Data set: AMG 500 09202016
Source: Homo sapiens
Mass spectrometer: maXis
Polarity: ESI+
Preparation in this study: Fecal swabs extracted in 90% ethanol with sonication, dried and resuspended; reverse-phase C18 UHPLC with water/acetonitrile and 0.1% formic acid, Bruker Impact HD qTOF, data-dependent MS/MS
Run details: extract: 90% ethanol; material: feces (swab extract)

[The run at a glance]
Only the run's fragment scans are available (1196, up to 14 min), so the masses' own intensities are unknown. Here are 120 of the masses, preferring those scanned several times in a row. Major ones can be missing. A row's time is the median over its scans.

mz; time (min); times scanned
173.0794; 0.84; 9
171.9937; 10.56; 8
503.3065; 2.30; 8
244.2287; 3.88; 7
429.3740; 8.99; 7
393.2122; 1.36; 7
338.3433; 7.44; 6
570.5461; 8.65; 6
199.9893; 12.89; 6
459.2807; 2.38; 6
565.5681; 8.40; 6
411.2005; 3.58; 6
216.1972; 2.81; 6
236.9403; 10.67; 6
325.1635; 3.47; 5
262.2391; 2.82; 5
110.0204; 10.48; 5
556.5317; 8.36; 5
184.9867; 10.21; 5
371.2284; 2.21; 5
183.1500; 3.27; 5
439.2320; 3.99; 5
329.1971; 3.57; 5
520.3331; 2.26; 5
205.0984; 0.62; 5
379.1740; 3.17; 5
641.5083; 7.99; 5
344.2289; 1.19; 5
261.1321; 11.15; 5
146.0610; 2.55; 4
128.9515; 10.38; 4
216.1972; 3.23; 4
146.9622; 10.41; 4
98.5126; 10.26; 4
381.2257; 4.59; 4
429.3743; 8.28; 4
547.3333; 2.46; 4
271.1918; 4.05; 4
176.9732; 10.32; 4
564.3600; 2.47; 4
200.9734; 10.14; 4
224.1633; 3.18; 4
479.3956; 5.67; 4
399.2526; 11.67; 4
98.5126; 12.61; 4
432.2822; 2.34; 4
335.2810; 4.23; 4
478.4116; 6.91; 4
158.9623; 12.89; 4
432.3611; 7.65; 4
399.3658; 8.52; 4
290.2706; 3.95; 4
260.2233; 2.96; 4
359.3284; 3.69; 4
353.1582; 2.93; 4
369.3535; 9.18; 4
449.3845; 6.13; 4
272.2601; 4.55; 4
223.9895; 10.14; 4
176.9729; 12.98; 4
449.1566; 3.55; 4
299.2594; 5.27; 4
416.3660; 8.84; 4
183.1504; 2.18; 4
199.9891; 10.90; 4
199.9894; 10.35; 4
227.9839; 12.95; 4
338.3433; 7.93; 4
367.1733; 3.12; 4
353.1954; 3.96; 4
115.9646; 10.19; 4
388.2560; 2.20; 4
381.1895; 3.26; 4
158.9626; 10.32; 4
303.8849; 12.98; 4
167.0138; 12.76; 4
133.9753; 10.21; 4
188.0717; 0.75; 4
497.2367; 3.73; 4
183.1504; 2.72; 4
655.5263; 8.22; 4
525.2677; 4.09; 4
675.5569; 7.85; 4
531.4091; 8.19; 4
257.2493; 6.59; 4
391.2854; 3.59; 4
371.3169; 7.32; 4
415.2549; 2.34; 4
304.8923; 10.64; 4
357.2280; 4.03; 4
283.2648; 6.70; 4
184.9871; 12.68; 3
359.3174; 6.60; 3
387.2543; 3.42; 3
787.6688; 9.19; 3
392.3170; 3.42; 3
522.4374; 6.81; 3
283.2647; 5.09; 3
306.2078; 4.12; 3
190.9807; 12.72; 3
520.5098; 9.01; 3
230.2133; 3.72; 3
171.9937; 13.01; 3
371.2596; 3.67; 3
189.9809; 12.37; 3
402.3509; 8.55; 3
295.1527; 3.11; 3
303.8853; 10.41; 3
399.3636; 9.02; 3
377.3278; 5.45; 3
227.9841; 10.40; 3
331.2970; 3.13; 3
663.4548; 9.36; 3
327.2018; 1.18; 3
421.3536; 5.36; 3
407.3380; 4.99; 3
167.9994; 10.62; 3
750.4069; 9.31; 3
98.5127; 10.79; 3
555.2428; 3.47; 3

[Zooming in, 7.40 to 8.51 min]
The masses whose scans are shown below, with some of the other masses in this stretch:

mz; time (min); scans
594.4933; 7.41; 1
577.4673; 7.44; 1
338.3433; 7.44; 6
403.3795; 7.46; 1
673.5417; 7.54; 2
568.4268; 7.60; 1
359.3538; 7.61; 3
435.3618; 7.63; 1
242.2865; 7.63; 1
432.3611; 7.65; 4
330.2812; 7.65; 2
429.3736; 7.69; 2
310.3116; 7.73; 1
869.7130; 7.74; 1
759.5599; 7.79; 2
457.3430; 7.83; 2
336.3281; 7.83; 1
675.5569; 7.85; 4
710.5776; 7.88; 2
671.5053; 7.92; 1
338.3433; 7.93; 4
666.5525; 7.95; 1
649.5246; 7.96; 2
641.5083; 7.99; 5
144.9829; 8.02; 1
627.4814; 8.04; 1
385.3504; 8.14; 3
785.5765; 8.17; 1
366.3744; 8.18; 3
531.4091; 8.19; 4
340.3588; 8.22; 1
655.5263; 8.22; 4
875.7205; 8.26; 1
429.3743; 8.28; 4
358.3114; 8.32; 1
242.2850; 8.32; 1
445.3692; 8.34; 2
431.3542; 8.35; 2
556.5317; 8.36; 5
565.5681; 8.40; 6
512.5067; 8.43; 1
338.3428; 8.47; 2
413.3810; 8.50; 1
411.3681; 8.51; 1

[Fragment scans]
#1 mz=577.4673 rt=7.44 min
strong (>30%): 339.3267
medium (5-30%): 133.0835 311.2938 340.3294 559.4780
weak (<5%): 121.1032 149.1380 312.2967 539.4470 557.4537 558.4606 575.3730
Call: Best ion formula, uncertain: C32H65O8+. This scan alone may not settle the call. (p = 0.74).
Assigned peaks:
- 311.2938 C20H39O2+
- 339.3267 C22H43O2+
Ranked candidates for C32H64O8 [M+H]+:
- CCCCCCCCCCCCCCCCCCCC(=O)OCCOCCOCCOCCOCCOCCO (in silico), p=13%
- something else, p=87%

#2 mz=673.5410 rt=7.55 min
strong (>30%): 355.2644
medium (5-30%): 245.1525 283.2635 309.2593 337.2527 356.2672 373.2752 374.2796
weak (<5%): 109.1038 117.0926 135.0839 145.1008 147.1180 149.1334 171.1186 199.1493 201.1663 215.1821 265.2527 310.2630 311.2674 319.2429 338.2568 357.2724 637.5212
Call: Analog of *OC1CCC2(C)C(C1)CC(O)C1C2CC(O)C2(C)C(C(C)CCC(=O)O)CCC12 with * = one 22:2 acyl chain; mass difference -54.0470, -C4H6. That gives C42H72O6 ([M+H]+). The scaffold is a hypothesis.
Assigned peaks:
- 145.1008 C11H13+
- 147.1180 C11H15+
- 149.1334 C11H17+
- 171.1186 C13H15+
- 199.1493 C15H19+
- 201.1663 C15H21+
- 245.1525 C16H21O2+
- 265.2527 C18H33O+
- 283.2635 C18H35O2+
- 319.2429 C24H31+
- 337.2527 C24H33O+
- 355.2644 C24H35O2+
- 373.2752 C24H37O3+
- 637.5212 C42H69O4+ (loss of 2 H2O)

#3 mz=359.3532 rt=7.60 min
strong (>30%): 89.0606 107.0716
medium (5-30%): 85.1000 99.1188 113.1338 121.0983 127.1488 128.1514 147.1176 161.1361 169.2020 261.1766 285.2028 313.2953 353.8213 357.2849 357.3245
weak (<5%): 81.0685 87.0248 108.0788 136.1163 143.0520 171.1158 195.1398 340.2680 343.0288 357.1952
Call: C22H47O3+; most likely C22H46O3 as [M+H]+. No structure assigned. (p = 0.95).
Assigned peaks:
- 81.0685 C6H9+
- 85.1000 C6H13+
- 99.1188 C7H15+
- 107.0716 C4H11O3+
- 113.1338 C8H17+
- 127.1488 C9H19+
Ranked candidates for C22H46O3 [M+H]+:
- 2-(2-octadecoxyethoxy)ethanol, CCCCCCCCCCCCCCCCCCOCCOCCO, p=42%
- 2-[2-(16-methylheptadecoxy)ethoxy]ethanol, CC(C)CCCCCCCCCCCCCCCOCCOCCO, p=6%
- something else, p=52%

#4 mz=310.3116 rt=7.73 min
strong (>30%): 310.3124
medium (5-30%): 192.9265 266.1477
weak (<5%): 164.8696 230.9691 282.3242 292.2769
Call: Best ion formula, uncertain: C20H40NO+. This scan alone may not settle the call.

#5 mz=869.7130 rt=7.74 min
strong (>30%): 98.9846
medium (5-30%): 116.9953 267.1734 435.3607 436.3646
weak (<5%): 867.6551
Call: C48H103O8P2+; most likely C24H51O4P as [2M+H]+. No structure assigned. This ion alone may not settle the call. (p = 0.73).
Assigned peaks:
- 98.9846 H4O4P+

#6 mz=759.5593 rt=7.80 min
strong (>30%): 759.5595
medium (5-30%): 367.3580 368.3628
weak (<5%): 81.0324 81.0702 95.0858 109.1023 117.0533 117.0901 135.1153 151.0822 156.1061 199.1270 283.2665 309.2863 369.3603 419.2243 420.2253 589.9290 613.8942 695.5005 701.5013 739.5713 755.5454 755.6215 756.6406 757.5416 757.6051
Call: C40H80NaO11+; most likely C40H80O11 as [M+Na]+. No structure assigned. This ion alone may not settle the call. (p = 0.74).
Assigned peaks:
- 81.0702 C6H9+
- 95.0858 C7H11+
- 109.1023 C8H13+
- 117.0533 C5H9O3+
- 117.0901 C6H13O2+
- 283.2665 C18H35O2+
- 367.3580 C24H47O2+
- 419.2243 C18H36NaO9+
- 759.5595 C40H80NaO11+ precursor

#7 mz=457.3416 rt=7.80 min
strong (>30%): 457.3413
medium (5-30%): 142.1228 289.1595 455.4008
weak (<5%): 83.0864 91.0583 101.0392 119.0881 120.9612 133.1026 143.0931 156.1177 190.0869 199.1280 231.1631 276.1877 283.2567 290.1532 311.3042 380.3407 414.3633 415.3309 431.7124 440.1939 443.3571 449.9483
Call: Comes out with scan 5, and together they fit one molecule, C24H51O4P, as [2M+H]+ there and [M+Na]+ here. So this ion is probably C24H51NaO4P+.

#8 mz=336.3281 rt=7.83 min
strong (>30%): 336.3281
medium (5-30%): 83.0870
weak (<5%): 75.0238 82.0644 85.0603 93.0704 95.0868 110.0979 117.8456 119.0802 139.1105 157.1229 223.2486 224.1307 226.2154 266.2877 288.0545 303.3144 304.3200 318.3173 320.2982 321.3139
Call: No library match. No confident formula. Mass differences fit H2O to 318.3173. Small ions: 119.0802 C4H11N2O2+, 110.0979 C7H12N+, 95.0868 C7H11+, 83.0870 C6H11+.

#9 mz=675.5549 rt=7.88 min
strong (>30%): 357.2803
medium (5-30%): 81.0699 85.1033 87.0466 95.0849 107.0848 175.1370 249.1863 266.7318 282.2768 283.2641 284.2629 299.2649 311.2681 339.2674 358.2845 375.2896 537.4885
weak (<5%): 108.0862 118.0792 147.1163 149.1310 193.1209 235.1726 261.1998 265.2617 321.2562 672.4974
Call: C42H75O6+; most likely C42H74O6 as [M+H]+. No structure assigned. (p = 0.83). Likely class: Steroids and steroid derivatives. This scan alone may not settle the call.
Assigned peaks:
- 81.0699 C6H9+
- 95.0849 C7H11+
- 107.0848 C8H11+
- 147.1163 C11H15+
- 235.1726 C15H23O2+
- 249.1863 C16H25O2+
- 283.2641 C18H35O2+
- 321.2562 C24H33+
- 339.2674 C24H35O+
- 357.2803 C24H37O2+
- 375.2896 C24H39O3+
- 537.4885 C34H65O4+ (loss of C8H10O2)
Ranked candidates for C42H74O6 [M+H]+:
- CCCCCCC(O)CCCCCCCCCCC(=O)OC1CCC2(C)C(CCC3C2CC(O)C2(C)C(C(C)CCC(=O)O)CCC32)C1 (in silico), p=7%
- CCCCCCC(O)CCCCCCCCCCC(=O)OC1CCC2(C)C(C1)CC(O)C1C2CCC2(C)C(C(C)CCC(=O)O)CCC12 (in silico), p=5%
- something else, p=88%

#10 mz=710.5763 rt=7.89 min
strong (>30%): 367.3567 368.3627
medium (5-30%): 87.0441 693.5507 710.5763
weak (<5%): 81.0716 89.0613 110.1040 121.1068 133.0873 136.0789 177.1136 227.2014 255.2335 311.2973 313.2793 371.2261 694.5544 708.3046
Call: [M+NH4]+ of C38H76O10; a weak lead is CCCCCCCCCCCCCCCCCCCCCC(=O)OCCOCCOCCOCCOCCOCCOCCOCCO or something close to it. (p = 0.52). Likely class: Fatty Acyls.
Assigned peaks:
- 81.0716 C6H9+
- 87.0441 C4H7O2+
- 311.2973 C20H39O2+
- 367.3567 C24H47O2+
- 693.5507 C38H77O10+ (loss of NH3)
- 694.5544 C37H76NO10+ (loss of CH4)
- 710.5763 C38H80NO10+ precursor
Ranked candidates for C38H76O10 [M+NH4]+:
- CCCCCCCCCCCCCCCCCCCCCC(=O)OCCOCCOCCOCCOCCOCCOCCOCCO, p=44%
- something else, p=56%

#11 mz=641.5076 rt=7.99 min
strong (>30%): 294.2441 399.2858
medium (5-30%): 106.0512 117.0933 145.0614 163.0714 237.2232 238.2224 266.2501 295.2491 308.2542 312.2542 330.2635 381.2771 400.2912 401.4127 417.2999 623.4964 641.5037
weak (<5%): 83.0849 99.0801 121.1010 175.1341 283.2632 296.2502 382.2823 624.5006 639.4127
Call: C36H69N2O7+; most likely C36H68N2O7 as [M+H]+. No structure assigned. (p = 0.98). Likely class: Carboxylic acids and derivatives.
Assigned peaks:
- 83.0849 C6H11+
- 99.0801 C6H11O+
- 106.0512 C3H8NO3+
- 121.1010 C9H13+
- 145.0614 C5H9N2O3+
- 163.0714 C5H11N2O4+
- 237.2232 C16H29O+
- 266.2501 C17H32NO+
- 294.2441 C18H32NO2+
- 312.2542 C18H34NO3+
- 330.2635 C18H36NO4+
- 381.2771 C21H37N2O4+
- 399.2858 C21H39N2O5+
- 417.2999 C21H41N2O6+
- 623.4964 C36H67N2O6+ (loss of H2O)
Ranked candidates for C36H68N2O7 [M+H]+:
- Topostin D (D640), CCCCCCCCCCCCCC(CC(=O)NCC(=O)NC(CO)C(=O)O)OC(=O)CCCCCCCCCCCC(C)C, p=14%
- CC(C)CCCCCCCCCCCC(=O)OC(CCCCCCCCCCC(C)C)CC(=O)NCC(=O)NC(CO)C(=O)O, p=14%
- NAGlySer 15:0/16:0, CCCCCCCCCCCCCCC(=O)OC(CCCCCCCC)CCCCCCC(=O)NCC(=O)NC(CO)C(=O)O, p=4%
- something else, p=68%

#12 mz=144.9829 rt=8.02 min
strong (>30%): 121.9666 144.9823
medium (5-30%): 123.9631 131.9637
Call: Best ion formula, uncertain: C5H2N2NaS+. This scan alone may not settle the call. Some main peaks are unassigned, so the spectrum may be mixed.

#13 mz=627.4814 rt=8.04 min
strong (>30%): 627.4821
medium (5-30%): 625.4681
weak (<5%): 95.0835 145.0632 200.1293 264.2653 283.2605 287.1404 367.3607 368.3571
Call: Best ion formula, uncertain: C34H68NaO8+. This ion alone may not settle the call.

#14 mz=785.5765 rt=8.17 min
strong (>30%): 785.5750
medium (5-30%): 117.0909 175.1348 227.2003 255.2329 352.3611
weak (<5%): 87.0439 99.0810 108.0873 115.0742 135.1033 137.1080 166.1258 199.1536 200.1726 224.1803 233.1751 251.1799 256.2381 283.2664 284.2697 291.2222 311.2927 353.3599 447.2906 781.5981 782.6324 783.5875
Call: C42H82NaO11+; most likely C42H82O11 as [M+Na]+. No structure assigned. This ion alone may not settle the call. (p = 0.81).
Assigned peaks:
- 87.0439 C4H7O2+
- 99.0810 C6H11O+
- 115.0742 C6H11O2+
- 117.0909 C6H13O2+
- 135.1033 C6H15O3+
- 175.1348 C9H19O3+
- 227.2003 C14H27O2+
- 233.1751 C12H25O4+
- 255.2329 C16H31O2+
- 283.2664 C18H35O2+
- 311.2927 C20H39O2+
- 447.2906 C21H44NaO8+
- 785.5750 C42H82NaO11+ precursor

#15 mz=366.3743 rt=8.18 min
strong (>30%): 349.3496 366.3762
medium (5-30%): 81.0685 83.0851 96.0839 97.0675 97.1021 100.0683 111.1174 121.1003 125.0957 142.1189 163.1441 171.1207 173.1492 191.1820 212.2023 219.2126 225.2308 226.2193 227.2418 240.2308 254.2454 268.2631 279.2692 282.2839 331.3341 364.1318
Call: Likely the lipid FA 24:1 amide (C24H47NO, [M+H]+). (p = 0.75).
Assigned peaks:
- 81.0685 C6H9+
- 83.0851 C6H11+
- 97.1021 C7H13+
- 111.1174 C8H15+
- 121.1003 C9H13+
- 125.0957 C8H13O+
- 191.1820 C14H23+
- 212.2023 C13H26NO+ (loss of C11H22)
- 226.2193 C14H28NO+ (loss of C10H20)
- 240.2308 C15H30NO+ (loss of C9H18)
- 268.2631 C17H34NO+ (loss of C7H14)
- 279.2692 C19H35O+ (loss of C5H13N)
- 331.3341 C24H43+ (loss of H2O + NH3)
- 349.3496 C24H45O+ (loss of NH3)
- 366.3762 C24H48NO+ precursor

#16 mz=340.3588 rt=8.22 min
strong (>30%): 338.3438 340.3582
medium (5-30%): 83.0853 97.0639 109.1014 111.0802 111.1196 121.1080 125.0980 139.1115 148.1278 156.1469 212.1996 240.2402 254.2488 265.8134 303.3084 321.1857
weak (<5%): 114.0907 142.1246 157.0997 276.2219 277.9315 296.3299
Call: Best ion formula, uncertain: C22H46NO+. This scan alone may not settle the call.

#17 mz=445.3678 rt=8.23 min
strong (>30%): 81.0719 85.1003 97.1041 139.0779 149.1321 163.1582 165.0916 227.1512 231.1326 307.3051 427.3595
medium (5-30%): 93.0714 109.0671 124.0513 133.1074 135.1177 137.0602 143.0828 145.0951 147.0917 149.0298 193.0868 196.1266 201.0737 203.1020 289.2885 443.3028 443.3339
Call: Ion formula C29H49O3+; adduct and structure open. This scan alone may not settle the call. Some main peaks are unassigned, so the spectrum may be mixed.

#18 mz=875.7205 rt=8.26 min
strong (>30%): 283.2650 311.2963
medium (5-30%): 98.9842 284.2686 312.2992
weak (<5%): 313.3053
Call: [M+H]+ of C50H98O11; a weak lead is CCCCCCCCCCCCCCCCCC(=O)OCCOCCOCCOCCOCCOCCOCCOCCOC(=O)CCCCCCCCCCCCCCC or something close to it. (p = 0.51).
Assigned peaks:
- 283.2650 C18H35O2+
- 311.2963 C20H39O2+
Ranked candidates for C50H98O11 [M+H]+:
- CCCCCCCCCCCCCCCCCC(=O)OCCOCCOCCOCCOCCOCCOCCOCCOC(=O)CCCCCCCCCCCCCCC, p=40%
- something else, p=60%

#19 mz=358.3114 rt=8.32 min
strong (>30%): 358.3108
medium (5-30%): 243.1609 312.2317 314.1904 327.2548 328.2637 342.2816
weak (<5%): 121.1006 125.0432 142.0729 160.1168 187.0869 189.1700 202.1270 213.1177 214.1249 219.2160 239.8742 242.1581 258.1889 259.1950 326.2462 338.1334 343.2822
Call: Best ion formula, uncertain: C24H40NO+. This scan alone may not settle the call.

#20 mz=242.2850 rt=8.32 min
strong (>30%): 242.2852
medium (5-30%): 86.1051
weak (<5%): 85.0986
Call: Best ion formula, uncertain: C16H36N+. This scan alone may not settle the call.

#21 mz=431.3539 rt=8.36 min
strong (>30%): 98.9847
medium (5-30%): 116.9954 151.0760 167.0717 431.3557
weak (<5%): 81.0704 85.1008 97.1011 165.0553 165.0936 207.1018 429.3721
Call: Best ion formula, uncertain: C28H47O3+. This scan alone may not settle the call. Some main peaks are unassigned, so the spectrum may be mixed.

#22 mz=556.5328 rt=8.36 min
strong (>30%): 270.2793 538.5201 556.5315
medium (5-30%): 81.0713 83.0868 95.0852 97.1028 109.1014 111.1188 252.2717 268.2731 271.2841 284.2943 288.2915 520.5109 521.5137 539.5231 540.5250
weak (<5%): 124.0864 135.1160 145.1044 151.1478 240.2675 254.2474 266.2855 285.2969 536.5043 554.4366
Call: C34H70NO4+; most likely C34H69NO4 as [M+H]+. No structure assigned. (p = 0.95). Likely class: Sphingolipids.
Assigned peaks:
- 81.0713 C6H9+
- 83.0868 C6H11+
- 95.0852 C7H11+
- 97.1028 C7H13+
- 109.1014 C8H13+
- 111.1188 C8H15+
- 135.1160 C10H15+
- 240.2675 C16H34N+
- 252.2717 C17H34N+
- 254.2474 C16H32NO+
- 266.2855 C18H36N+
- 270.2793 C17H36NO+
- 284.2943 C18H38NO+
- 288.2915 C17H38NO2+
- 520.5109 C34H66NO2+ (loss of 2 H2O)
- 538.5201 C34H68NO3+ (loss of H2O)
- 556.5315 C34H70NO4+ precursor

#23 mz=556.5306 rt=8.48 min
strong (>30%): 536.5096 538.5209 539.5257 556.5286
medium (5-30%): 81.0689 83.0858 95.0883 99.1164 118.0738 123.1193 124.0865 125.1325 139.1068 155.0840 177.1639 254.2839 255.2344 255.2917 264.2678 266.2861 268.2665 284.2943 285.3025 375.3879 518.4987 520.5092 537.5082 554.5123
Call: C34H70NO4+; most likely C34H69NO4 as [M+H]+. No structure assigned. (p = 0.92). Likely class: Sphingolipids.
Assigned peaks:
- 81.0689 C6H9+
- 83.0858 C6H11+
- 99.1164 C7H15+
- 125.1325 C9H17+
- 177.1639 C13H21+
- 254.2839 C17H36N+
- 255.2344 C16H31O2+
- 264.2678 C18H34N+
- 266.2861 C18H36N+
- 268.2665 C17H34NO+
- 284.2943 C18H38NO+
- 520.5092 C34H66NO2+ (loss of 2 H2O)
- 538.5209 C34H68NO3+ (loss of H2O)
- 556.5286 C34H70NO4+ precursor

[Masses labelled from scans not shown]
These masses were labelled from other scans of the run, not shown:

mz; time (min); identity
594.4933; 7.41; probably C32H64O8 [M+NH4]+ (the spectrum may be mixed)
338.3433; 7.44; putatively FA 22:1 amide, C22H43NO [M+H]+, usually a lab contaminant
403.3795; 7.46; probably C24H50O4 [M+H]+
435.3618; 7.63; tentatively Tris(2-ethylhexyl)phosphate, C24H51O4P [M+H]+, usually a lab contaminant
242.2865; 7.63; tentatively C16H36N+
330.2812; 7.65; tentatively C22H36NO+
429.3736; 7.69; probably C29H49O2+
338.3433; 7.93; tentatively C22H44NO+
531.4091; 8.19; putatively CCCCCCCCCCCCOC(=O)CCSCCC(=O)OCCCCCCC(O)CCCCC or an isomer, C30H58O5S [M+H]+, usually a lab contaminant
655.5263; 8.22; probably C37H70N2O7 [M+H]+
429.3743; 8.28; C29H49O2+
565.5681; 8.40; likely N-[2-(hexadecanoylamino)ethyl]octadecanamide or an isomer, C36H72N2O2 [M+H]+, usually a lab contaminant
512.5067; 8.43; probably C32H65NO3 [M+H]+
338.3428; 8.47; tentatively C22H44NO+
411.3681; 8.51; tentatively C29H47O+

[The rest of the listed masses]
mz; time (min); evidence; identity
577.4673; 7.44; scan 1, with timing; probably [M+H]+ of the molecule that gives 594.4933 (C32H64O8)
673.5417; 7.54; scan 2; probably C42H72O6 [M+H]+
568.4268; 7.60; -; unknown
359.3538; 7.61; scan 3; probably C22H46O3 [M+H]+
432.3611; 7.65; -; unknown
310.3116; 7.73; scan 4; tentatively C20H40NO+
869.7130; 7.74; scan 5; probably C24H51O4P [2M+H]+
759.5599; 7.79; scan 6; probably C40H80O11 [M+Na]+
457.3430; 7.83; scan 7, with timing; probably [M+Na]+ of the molecule that gives 869.7130 (C24H51O4P)
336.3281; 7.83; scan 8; unknown
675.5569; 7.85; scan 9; probably C42H74O6 [M+H]+
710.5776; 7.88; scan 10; tentatively CCCCCCCCCCCCCCCCCCCCCC(=O)OCCOCCOCCOCCOCCOCCOCCOCCO or an isomer, C38H76O10 [M+NH4]+, usually a lab contaminant
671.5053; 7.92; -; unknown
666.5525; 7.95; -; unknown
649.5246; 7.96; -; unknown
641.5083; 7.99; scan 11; probably C36H68N2O7 [M+H]+
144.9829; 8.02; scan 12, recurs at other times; tentatively C5H2N2NaS+ (the spectrum may be mixed) (perhaps background, or a peak's tail)
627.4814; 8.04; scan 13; tentatively C34H68NaO8+
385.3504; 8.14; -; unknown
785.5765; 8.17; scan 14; probably C42H82O11 [M+Na]+
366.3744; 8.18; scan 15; likely FA 24:1 amide, C24H47NO [M+H]+, usually a lab contaminant
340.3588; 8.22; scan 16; tentatively C22H46NO+
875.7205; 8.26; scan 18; tentatively CCCCCCCCCCCCCCCCCC(=O)OCCOCCOCCOCCOCCOCCOCCOCCOC(=O)CCCCCCCCCCCCCCC or an isomer, C50H98O11 [M+H]+, usually a lab contaminant
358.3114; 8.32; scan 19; tentatively C24H40NO+
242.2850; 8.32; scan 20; tentatively C16H36N+
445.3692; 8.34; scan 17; probably C29H49O3+ (the spectrum may be mixed)
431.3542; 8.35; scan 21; tentatively C28H47O3+ (the spectrum may be mixed)
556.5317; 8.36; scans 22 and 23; probably C34H69NO4 [M+H]+
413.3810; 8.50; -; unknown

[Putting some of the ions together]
- At 7.41 min, 2 masses probably come from one molecule, C32H64O8: 594.4933 [M+NH4]+ and 577.4673 [M+H]+.
- At 7.74 min, 2 masses probably come from one molecule, C24H51O4P: 869.7130 [2M+H]+ and 457.3430 [M+Na]+.